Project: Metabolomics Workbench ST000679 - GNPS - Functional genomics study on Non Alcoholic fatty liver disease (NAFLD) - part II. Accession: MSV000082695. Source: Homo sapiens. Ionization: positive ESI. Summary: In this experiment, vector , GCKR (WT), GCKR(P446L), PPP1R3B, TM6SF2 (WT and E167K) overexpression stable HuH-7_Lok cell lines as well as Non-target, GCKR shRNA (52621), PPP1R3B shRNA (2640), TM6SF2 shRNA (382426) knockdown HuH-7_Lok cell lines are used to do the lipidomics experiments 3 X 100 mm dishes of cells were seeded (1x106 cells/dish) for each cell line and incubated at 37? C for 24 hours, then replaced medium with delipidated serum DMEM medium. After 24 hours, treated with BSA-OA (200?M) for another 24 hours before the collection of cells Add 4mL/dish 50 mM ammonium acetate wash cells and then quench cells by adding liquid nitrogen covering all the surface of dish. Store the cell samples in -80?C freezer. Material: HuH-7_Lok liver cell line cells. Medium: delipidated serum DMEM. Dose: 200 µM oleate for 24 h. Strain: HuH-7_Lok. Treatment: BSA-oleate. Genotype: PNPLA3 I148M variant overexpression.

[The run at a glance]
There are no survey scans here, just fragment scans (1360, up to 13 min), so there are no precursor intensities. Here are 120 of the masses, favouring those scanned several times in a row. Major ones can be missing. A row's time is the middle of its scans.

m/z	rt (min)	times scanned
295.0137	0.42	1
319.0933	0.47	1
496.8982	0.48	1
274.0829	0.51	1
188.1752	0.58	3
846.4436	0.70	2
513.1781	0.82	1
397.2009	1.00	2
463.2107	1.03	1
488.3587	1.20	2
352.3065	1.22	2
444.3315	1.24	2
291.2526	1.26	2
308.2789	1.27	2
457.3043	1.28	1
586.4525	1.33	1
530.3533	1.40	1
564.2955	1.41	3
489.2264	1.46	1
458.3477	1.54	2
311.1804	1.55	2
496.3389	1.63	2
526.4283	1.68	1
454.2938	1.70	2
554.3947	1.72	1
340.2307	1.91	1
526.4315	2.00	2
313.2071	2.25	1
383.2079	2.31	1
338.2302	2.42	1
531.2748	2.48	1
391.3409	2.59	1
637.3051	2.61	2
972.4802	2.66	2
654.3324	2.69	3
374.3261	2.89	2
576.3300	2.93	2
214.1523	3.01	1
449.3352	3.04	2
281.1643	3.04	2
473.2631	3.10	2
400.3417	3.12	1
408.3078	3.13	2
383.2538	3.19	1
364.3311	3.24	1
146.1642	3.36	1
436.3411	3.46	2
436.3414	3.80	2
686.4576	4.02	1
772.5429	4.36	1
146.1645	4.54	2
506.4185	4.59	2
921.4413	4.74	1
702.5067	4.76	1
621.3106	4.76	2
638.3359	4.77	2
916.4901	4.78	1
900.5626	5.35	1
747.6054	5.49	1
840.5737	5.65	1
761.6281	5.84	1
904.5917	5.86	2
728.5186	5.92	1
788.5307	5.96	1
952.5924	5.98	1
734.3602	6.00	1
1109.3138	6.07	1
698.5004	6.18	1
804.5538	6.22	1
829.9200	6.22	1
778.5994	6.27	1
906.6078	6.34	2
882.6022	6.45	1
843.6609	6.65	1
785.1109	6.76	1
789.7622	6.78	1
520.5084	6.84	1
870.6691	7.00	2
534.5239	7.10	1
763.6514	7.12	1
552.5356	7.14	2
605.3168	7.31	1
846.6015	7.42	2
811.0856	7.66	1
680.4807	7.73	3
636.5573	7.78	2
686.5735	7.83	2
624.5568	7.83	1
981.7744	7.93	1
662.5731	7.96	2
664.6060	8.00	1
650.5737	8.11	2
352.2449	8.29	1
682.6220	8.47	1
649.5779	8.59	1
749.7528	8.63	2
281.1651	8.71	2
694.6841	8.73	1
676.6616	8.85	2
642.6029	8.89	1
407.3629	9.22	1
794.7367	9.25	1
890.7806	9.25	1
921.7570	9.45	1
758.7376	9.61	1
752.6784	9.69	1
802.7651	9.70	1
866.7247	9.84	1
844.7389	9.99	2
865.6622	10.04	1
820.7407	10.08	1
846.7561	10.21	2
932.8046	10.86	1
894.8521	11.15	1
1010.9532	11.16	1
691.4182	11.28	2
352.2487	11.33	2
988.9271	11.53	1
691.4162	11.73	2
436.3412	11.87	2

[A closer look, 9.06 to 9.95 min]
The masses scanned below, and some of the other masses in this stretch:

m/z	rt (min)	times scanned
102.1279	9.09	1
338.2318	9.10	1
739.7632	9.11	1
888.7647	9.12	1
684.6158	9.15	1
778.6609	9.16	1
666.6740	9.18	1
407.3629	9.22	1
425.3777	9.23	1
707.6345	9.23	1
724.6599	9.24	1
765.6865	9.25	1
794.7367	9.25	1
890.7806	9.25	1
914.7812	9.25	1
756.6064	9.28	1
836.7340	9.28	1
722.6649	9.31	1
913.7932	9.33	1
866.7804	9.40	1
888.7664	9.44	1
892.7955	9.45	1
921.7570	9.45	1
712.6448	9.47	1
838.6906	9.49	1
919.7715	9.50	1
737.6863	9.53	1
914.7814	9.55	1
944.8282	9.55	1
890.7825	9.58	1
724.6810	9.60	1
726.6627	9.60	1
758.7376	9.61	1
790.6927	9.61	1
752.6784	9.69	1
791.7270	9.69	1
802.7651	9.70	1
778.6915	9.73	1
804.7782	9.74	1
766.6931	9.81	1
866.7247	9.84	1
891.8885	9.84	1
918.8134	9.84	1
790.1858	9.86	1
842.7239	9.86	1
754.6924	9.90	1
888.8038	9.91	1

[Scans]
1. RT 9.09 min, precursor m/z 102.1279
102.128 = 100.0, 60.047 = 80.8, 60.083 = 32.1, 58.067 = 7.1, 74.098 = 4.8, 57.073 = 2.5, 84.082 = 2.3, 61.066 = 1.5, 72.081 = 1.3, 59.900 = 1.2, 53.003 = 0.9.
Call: Ion formula probably C6H16N+.

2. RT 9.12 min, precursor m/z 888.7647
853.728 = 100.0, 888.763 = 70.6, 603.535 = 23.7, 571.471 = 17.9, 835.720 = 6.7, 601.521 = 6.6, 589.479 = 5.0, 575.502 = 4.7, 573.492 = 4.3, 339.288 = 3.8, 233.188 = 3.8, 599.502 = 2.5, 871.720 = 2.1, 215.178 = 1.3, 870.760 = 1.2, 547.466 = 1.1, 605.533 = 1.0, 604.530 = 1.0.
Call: Likely formula C55H98O7 ([M+NH4]+, ion C55H102NO7+). Estimated probability 0.94. Likely class: Glycerolipids.

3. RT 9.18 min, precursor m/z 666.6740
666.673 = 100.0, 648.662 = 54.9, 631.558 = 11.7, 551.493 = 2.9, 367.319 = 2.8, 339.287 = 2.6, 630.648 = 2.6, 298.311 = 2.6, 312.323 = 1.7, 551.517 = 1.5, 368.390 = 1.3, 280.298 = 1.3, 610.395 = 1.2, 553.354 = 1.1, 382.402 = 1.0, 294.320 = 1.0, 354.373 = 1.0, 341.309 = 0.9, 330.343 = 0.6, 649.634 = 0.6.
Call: Neutral losses: H2O to 648.662. Fragment formulas: 648.662 C43H86NO2+, 339.287 C21H39O3+, 298.311 C19H40NO+. A weak lead: Cer 43:0;O2, C43H87NO3, [M+H]+. Estimated probability 0.60.

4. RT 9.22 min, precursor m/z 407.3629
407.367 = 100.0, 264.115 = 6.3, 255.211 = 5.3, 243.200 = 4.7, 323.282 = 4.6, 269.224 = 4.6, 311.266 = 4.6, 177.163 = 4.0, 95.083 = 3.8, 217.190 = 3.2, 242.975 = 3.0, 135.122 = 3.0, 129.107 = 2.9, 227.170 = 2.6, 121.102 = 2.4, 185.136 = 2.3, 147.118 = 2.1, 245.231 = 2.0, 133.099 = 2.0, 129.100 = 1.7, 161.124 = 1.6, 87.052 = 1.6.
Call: Small ions: 121.102 C9H13+. No confident formula. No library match.

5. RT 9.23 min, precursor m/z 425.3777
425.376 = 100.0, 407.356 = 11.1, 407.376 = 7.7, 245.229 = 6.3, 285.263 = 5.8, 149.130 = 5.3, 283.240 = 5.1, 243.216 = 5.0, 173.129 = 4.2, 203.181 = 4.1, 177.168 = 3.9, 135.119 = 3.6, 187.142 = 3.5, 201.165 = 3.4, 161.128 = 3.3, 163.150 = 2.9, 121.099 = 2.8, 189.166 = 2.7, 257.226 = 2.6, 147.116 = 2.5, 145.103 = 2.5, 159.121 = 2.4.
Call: Peaks explained: 257.226 C19H29+, 201.165 C15H21+, 147.116 C11H15+. Composition C30H49O+; not identified further.

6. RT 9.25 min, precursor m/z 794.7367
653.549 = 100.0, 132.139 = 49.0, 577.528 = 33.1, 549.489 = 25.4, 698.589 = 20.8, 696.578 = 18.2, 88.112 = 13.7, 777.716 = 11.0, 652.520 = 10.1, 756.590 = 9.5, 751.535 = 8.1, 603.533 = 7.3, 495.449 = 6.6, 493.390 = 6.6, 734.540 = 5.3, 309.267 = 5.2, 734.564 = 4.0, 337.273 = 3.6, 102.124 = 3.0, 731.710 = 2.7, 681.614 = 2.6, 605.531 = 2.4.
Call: Small ions: 132.139 C7H18NO+, 88.112 C5H14N+. No confident formula. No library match.

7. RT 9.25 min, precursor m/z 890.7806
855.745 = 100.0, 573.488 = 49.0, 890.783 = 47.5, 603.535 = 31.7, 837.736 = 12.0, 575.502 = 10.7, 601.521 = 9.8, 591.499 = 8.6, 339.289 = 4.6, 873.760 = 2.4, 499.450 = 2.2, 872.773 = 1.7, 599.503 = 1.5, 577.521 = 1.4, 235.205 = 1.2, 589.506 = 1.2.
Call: Fragments: 855.745 C55H99O6+, 837.736 C55H97O5+, 603.535 C39H71O4+, 601.521 C39H69O4+, 575.502 C37H67O4+, 573.488 C37H65O4+. Ion formula probably C55H104NO7+.

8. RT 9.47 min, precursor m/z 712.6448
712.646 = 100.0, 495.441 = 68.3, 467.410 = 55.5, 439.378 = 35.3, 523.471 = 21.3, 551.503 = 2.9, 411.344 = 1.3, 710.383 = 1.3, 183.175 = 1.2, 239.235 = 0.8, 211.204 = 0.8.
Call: Level 3: TG 40:0 | C43H82O6 | [M+NH4]+.

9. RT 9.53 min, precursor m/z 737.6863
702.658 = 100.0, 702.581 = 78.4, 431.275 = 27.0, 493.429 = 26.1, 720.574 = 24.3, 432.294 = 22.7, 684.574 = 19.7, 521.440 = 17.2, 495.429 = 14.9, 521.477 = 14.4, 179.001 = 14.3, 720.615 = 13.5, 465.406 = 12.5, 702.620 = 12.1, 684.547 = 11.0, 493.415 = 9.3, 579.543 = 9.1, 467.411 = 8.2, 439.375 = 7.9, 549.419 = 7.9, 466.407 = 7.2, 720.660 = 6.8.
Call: Ion formula probably C46H90NO5+. What was isolated is the M+1 isotope of that ion.

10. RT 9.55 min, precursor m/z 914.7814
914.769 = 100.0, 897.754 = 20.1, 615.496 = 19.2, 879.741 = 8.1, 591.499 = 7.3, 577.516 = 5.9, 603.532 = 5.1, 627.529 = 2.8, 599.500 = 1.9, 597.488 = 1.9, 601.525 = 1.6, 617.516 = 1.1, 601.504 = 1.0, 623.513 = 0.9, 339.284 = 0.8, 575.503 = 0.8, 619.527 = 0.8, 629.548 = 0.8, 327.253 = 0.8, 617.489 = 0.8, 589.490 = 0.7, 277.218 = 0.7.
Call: Neutral losses: NH3 to 897.754, H2O + NH3 to 879.741. Fragment formulas: 897.754 C57H101O7+, 879.741 C57H99O6+, 615.496 C39H67O5+, 591.499 C37H67O5+. Ion formula probably C57H104NO7+.

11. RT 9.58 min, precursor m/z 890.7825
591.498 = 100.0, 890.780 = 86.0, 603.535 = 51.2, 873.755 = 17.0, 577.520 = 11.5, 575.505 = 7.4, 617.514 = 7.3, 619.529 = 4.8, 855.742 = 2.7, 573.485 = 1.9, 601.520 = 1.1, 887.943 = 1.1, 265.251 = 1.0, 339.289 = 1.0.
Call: Neutral losses: NH3 to 873.755. Assigned product ions: 873.755 C55H101O7+, 603.535 C39H71O4+, 591.498 C37H67O5+. Ion formula probably C55H104NO7+.

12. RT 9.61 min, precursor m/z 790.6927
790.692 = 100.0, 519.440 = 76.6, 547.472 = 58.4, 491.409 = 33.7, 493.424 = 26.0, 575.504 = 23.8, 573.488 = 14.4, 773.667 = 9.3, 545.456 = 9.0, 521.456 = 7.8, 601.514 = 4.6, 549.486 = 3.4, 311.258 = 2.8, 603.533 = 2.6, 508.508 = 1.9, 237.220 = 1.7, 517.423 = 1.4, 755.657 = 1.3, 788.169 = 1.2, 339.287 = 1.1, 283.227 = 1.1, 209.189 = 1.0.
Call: Peaks explained: 575.504 C37H67O4+, 573.488 C37H65O4+, 547.472 C35H63O4+, 519.440 C33H59O4+, 493.424 C31H57O4+, 491.409 C31H55O4+. Level 3: TG 46:3 | C49H88O6 | [M+NH4]+. Sum composition; the individual chains are not resolved.

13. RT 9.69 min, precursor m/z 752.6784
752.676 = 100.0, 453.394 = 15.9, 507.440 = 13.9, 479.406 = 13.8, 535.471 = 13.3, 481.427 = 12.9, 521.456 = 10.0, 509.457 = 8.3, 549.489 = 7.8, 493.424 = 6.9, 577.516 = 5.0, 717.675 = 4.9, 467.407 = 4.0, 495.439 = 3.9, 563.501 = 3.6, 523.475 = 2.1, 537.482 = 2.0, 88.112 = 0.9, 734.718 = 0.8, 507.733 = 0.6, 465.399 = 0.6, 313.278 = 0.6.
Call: Fragment formulas: 507.440 C32H59O4+, 453.394 C28H53O4+. triacylglycerol; TG 43:1; C46H86O6; [M+NH4]+.

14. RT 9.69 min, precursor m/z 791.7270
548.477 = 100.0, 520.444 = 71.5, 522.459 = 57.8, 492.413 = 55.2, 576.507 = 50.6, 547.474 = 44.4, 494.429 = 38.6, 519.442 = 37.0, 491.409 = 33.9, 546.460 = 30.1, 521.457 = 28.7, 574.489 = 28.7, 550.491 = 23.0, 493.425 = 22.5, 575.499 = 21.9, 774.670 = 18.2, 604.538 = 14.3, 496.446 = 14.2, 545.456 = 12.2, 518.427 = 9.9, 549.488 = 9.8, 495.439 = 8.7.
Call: Ion formula probably C49H95N2O5+. This ion alone may not settle the call.

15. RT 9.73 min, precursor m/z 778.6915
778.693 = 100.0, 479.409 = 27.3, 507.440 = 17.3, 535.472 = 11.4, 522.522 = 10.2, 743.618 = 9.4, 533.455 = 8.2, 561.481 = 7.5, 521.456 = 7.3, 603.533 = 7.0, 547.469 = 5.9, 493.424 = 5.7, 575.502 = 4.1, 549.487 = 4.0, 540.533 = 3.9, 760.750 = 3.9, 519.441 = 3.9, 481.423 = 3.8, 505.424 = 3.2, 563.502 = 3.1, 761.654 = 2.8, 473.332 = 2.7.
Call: Assigned product ions: 535.472 C34H63O4+, 507.440 C32H59O4+, 479.409 C30H55O4+. Composition C48H92NO6+; not identified further. Estimated probability 1.00. Likely class: Glycerolipids.

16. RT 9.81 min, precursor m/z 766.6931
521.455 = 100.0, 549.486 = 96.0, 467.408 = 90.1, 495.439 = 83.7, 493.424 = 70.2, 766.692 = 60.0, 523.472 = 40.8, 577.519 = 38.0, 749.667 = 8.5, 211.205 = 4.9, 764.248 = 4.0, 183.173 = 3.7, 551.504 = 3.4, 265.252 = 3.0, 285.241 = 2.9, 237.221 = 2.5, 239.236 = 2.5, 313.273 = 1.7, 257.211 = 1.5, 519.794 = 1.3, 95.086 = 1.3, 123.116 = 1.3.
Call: Assigned ions: 549.486 C35H65O4+, 521.455 C33H61O4+, 467.408 C29H55O4+. Level 3: TG 44:1 | C47H88O6 | [M+NH4]+.

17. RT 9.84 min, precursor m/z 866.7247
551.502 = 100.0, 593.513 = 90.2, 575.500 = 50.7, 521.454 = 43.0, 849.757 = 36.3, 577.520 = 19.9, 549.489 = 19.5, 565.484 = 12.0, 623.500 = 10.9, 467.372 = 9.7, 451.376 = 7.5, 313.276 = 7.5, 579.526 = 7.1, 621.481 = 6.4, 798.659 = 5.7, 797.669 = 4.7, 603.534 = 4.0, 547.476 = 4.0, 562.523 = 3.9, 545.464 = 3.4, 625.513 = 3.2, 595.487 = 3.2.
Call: Assigned ions: 593.513 C37H69O5+, 551.502 C35H67O4+. Likely formula C55H92O6 ([M+NH4]+, ion C55H96NO6+). Estimated probability 0.90. Likely class: Glycerolipids.

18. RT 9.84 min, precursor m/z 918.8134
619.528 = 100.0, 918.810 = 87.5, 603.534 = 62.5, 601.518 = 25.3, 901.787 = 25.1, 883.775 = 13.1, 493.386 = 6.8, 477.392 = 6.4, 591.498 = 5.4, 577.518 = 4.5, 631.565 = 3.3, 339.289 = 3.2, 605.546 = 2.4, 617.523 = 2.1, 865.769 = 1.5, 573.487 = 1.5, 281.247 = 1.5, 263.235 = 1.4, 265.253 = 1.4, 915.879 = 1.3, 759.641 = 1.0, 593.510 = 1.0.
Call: Assigned product ions: 619.528 C39H71O5+, 603.534 C39H71O4+, 601.518 C39H69O4+. Composition C57H108NO7+; not identified further. Estimated probability 0.99. Likely class: Glycerolipids.

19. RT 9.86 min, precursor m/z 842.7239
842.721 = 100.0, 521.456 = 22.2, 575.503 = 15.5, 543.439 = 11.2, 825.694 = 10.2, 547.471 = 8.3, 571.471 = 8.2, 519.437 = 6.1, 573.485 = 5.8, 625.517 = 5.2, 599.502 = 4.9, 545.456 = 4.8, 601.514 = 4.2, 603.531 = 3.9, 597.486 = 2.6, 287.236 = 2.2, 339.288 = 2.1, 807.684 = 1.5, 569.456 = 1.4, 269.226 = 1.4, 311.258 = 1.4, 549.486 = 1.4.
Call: Assigned ions: 575.503 C37H67O4+, 521.456 C33H61O4+. Level 3: TG 50:5 | C53H92O6 | [M+NH4]+.

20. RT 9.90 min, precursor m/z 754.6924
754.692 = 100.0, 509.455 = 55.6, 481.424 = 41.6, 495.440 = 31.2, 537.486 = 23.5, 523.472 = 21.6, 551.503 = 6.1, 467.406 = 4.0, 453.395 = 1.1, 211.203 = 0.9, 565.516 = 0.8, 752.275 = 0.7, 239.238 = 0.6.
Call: Fragments: 509.455 C32H61O4+, 495.440 C31H59O4+, 481.424 C30H57O4+. Level 3: TG 43:0 | C46H88O6 | [M+NH4]+.

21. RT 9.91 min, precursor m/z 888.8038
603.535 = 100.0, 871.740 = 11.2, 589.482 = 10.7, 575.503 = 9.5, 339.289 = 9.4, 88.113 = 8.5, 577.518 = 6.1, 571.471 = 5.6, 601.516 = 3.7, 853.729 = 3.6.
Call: Assigned product ions: 603.535 C39H71O4+, 589.482 C37H65O5+, 575.503 C37H67O4+, 339.289 C21H39O3+. Lipid: TG 53:3 (C56H102O6, [M+NH4]+).

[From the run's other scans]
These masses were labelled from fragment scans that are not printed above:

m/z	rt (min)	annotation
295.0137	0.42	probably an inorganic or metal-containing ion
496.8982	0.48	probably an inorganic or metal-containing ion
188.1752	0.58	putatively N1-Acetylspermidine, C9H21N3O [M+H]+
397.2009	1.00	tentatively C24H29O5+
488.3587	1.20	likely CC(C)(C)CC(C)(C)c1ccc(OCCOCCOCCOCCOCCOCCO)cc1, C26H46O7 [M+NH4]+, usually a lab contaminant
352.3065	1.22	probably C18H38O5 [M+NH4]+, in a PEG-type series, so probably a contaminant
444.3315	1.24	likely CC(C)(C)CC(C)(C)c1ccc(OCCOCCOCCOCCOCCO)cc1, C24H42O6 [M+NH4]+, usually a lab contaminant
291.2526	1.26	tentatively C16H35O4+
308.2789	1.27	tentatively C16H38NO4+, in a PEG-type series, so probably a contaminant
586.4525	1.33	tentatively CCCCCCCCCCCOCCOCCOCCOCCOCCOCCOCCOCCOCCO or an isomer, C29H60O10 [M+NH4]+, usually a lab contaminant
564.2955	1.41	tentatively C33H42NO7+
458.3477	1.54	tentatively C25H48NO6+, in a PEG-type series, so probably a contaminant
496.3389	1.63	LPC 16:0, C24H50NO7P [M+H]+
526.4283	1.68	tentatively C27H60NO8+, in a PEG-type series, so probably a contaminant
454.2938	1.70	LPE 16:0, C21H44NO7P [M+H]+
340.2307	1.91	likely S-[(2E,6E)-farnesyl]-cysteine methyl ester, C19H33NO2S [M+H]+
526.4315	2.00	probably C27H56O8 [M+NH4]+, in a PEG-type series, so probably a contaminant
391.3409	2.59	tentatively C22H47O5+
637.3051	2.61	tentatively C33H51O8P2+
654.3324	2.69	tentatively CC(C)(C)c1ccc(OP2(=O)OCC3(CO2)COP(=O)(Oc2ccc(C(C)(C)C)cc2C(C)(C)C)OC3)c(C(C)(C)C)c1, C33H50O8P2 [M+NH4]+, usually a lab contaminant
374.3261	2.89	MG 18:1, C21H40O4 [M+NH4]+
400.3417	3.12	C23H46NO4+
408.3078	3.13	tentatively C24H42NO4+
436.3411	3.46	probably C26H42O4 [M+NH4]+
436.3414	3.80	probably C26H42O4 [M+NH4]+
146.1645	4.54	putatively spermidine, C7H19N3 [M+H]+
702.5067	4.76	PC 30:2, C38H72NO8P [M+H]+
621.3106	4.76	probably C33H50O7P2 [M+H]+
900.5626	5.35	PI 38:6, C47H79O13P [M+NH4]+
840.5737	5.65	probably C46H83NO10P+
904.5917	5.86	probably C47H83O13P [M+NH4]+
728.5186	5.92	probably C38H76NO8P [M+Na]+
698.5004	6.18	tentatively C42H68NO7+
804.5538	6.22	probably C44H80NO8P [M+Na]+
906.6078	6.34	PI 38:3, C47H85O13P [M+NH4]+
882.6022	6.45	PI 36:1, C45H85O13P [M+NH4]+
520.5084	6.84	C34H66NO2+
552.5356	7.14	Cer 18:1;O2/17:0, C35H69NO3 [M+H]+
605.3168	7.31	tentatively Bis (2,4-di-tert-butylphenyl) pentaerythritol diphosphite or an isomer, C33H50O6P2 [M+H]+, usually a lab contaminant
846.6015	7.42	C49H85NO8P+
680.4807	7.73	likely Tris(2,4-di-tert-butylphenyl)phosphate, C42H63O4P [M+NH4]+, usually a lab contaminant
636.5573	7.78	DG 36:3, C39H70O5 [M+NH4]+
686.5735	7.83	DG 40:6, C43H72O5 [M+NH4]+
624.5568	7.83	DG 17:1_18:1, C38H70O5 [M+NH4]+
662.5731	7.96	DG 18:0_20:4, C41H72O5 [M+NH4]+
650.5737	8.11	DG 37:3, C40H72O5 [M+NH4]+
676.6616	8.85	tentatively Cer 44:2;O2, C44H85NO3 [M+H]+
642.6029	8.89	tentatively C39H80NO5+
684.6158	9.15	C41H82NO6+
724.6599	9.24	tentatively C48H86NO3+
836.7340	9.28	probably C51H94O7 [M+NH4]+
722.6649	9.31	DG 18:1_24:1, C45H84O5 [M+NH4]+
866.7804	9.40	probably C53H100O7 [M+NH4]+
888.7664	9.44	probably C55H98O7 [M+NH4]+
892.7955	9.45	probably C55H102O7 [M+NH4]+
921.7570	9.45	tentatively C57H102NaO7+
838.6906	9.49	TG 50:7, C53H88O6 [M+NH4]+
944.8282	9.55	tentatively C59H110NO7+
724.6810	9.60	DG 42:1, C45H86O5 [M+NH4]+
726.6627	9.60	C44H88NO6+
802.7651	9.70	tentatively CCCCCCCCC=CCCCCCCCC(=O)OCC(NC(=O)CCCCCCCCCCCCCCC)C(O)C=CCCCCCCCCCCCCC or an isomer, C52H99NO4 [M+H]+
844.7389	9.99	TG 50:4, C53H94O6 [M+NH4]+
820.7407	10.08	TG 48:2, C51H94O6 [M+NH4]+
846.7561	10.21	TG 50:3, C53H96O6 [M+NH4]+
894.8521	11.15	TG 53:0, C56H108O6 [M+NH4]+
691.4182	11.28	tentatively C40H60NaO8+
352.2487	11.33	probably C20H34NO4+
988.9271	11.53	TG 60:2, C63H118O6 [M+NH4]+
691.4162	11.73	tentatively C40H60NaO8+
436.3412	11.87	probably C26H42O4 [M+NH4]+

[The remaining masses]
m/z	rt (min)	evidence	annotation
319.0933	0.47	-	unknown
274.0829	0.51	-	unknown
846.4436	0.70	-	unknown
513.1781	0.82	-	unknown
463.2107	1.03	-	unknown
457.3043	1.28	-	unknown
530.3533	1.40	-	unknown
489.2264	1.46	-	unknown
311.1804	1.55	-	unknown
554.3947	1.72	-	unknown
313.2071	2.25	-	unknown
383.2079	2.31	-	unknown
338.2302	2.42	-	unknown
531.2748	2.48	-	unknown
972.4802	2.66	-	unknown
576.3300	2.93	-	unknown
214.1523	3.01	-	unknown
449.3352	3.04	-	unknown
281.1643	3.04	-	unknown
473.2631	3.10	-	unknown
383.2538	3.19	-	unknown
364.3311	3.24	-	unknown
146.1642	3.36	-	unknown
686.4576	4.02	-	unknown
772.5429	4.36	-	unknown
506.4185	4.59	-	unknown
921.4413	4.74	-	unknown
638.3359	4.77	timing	probably [M+NH4]+ of the molecule that gives 621.3106 (C33H50O7P2)
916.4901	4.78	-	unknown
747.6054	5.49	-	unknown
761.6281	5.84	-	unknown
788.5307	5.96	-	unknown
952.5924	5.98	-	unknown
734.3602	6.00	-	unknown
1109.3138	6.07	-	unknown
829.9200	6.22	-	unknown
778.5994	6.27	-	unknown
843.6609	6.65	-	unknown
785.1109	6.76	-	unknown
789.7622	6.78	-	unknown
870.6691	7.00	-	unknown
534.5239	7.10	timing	probably [M+H-H2O]+ of the molecule that gives 552.5356 (Cer 18:1;O2/17:0)
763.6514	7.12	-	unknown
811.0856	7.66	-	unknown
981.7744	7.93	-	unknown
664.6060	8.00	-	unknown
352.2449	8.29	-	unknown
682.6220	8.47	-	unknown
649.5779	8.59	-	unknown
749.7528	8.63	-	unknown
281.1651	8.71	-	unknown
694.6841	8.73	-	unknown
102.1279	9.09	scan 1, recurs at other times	tentatively C6H16N+ (perhaps background, or a peak's tail)
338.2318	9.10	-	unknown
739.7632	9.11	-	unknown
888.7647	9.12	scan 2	probably C55H98O7 [M+NH4]+
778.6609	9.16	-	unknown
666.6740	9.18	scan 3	tentatively Cer 43:0;O2, C43H87NO3 [M+H]+
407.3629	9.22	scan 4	unknown
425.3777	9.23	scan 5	probably C30H49O+
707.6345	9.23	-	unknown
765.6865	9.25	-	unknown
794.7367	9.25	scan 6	unknown
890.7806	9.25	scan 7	tentatively C55H104NO7+
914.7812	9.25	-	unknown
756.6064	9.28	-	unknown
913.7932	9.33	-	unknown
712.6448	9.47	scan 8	TG 40:0, C43H82O6 [M+NH4]+
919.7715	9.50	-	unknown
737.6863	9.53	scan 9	perhaps an isotope peak of C46H90NO5+
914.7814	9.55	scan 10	tentatively C57H104NO7+
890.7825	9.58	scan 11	tentatively C55H104NO7+
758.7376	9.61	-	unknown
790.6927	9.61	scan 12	TG 46:3, C49H88O6 [M+NH4]+
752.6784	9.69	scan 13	TG 43:1, C46H86O6 [M+NH4]+
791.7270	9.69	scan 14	tentatively C49H95N2O5+
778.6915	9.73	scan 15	C48H92NO6+
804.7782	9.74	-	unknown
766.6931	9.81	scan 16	TG 44:1, C47H88O6 [M+NH4]+
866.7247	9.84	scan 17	probably C55H92O6 [M+NH4]+
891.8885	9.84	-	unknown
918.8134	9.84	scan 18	C57H108NO7+
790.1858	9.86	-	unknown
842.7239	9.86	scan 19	TG 50:5, C53H92O6 [M+NH4]+
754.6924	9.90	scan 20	TG 43:0, C46H88O6 [M+NH4]+
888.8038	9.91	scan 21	TG 53:3, C56H102O6 [M+NH4]+
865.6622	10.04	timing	probably [M+K]+ of the molecule that gives 844.7389 (TG 50:4)
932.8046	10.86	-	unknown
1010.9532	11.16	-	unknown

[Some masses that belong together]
- At 4.76 min, 2 masses probably come from one molecule, C33H50O7P2: 621.3106 [M+H]+ and 638.3359 [M+NH4]+.
- At 7.14 min, 2 masses probably come from one molecule, Cer 18:1;O2/17:0 (C35H69NO3): 552.5356 [M+H]+ and 534.5239 [M+H-H2O]+.
- At 9.99 min, 2 masses probably come from one molecule, TG 50:4 (C53H94O6): 844.7389 [M+NH4]+ and 865.6622 [M+K]+.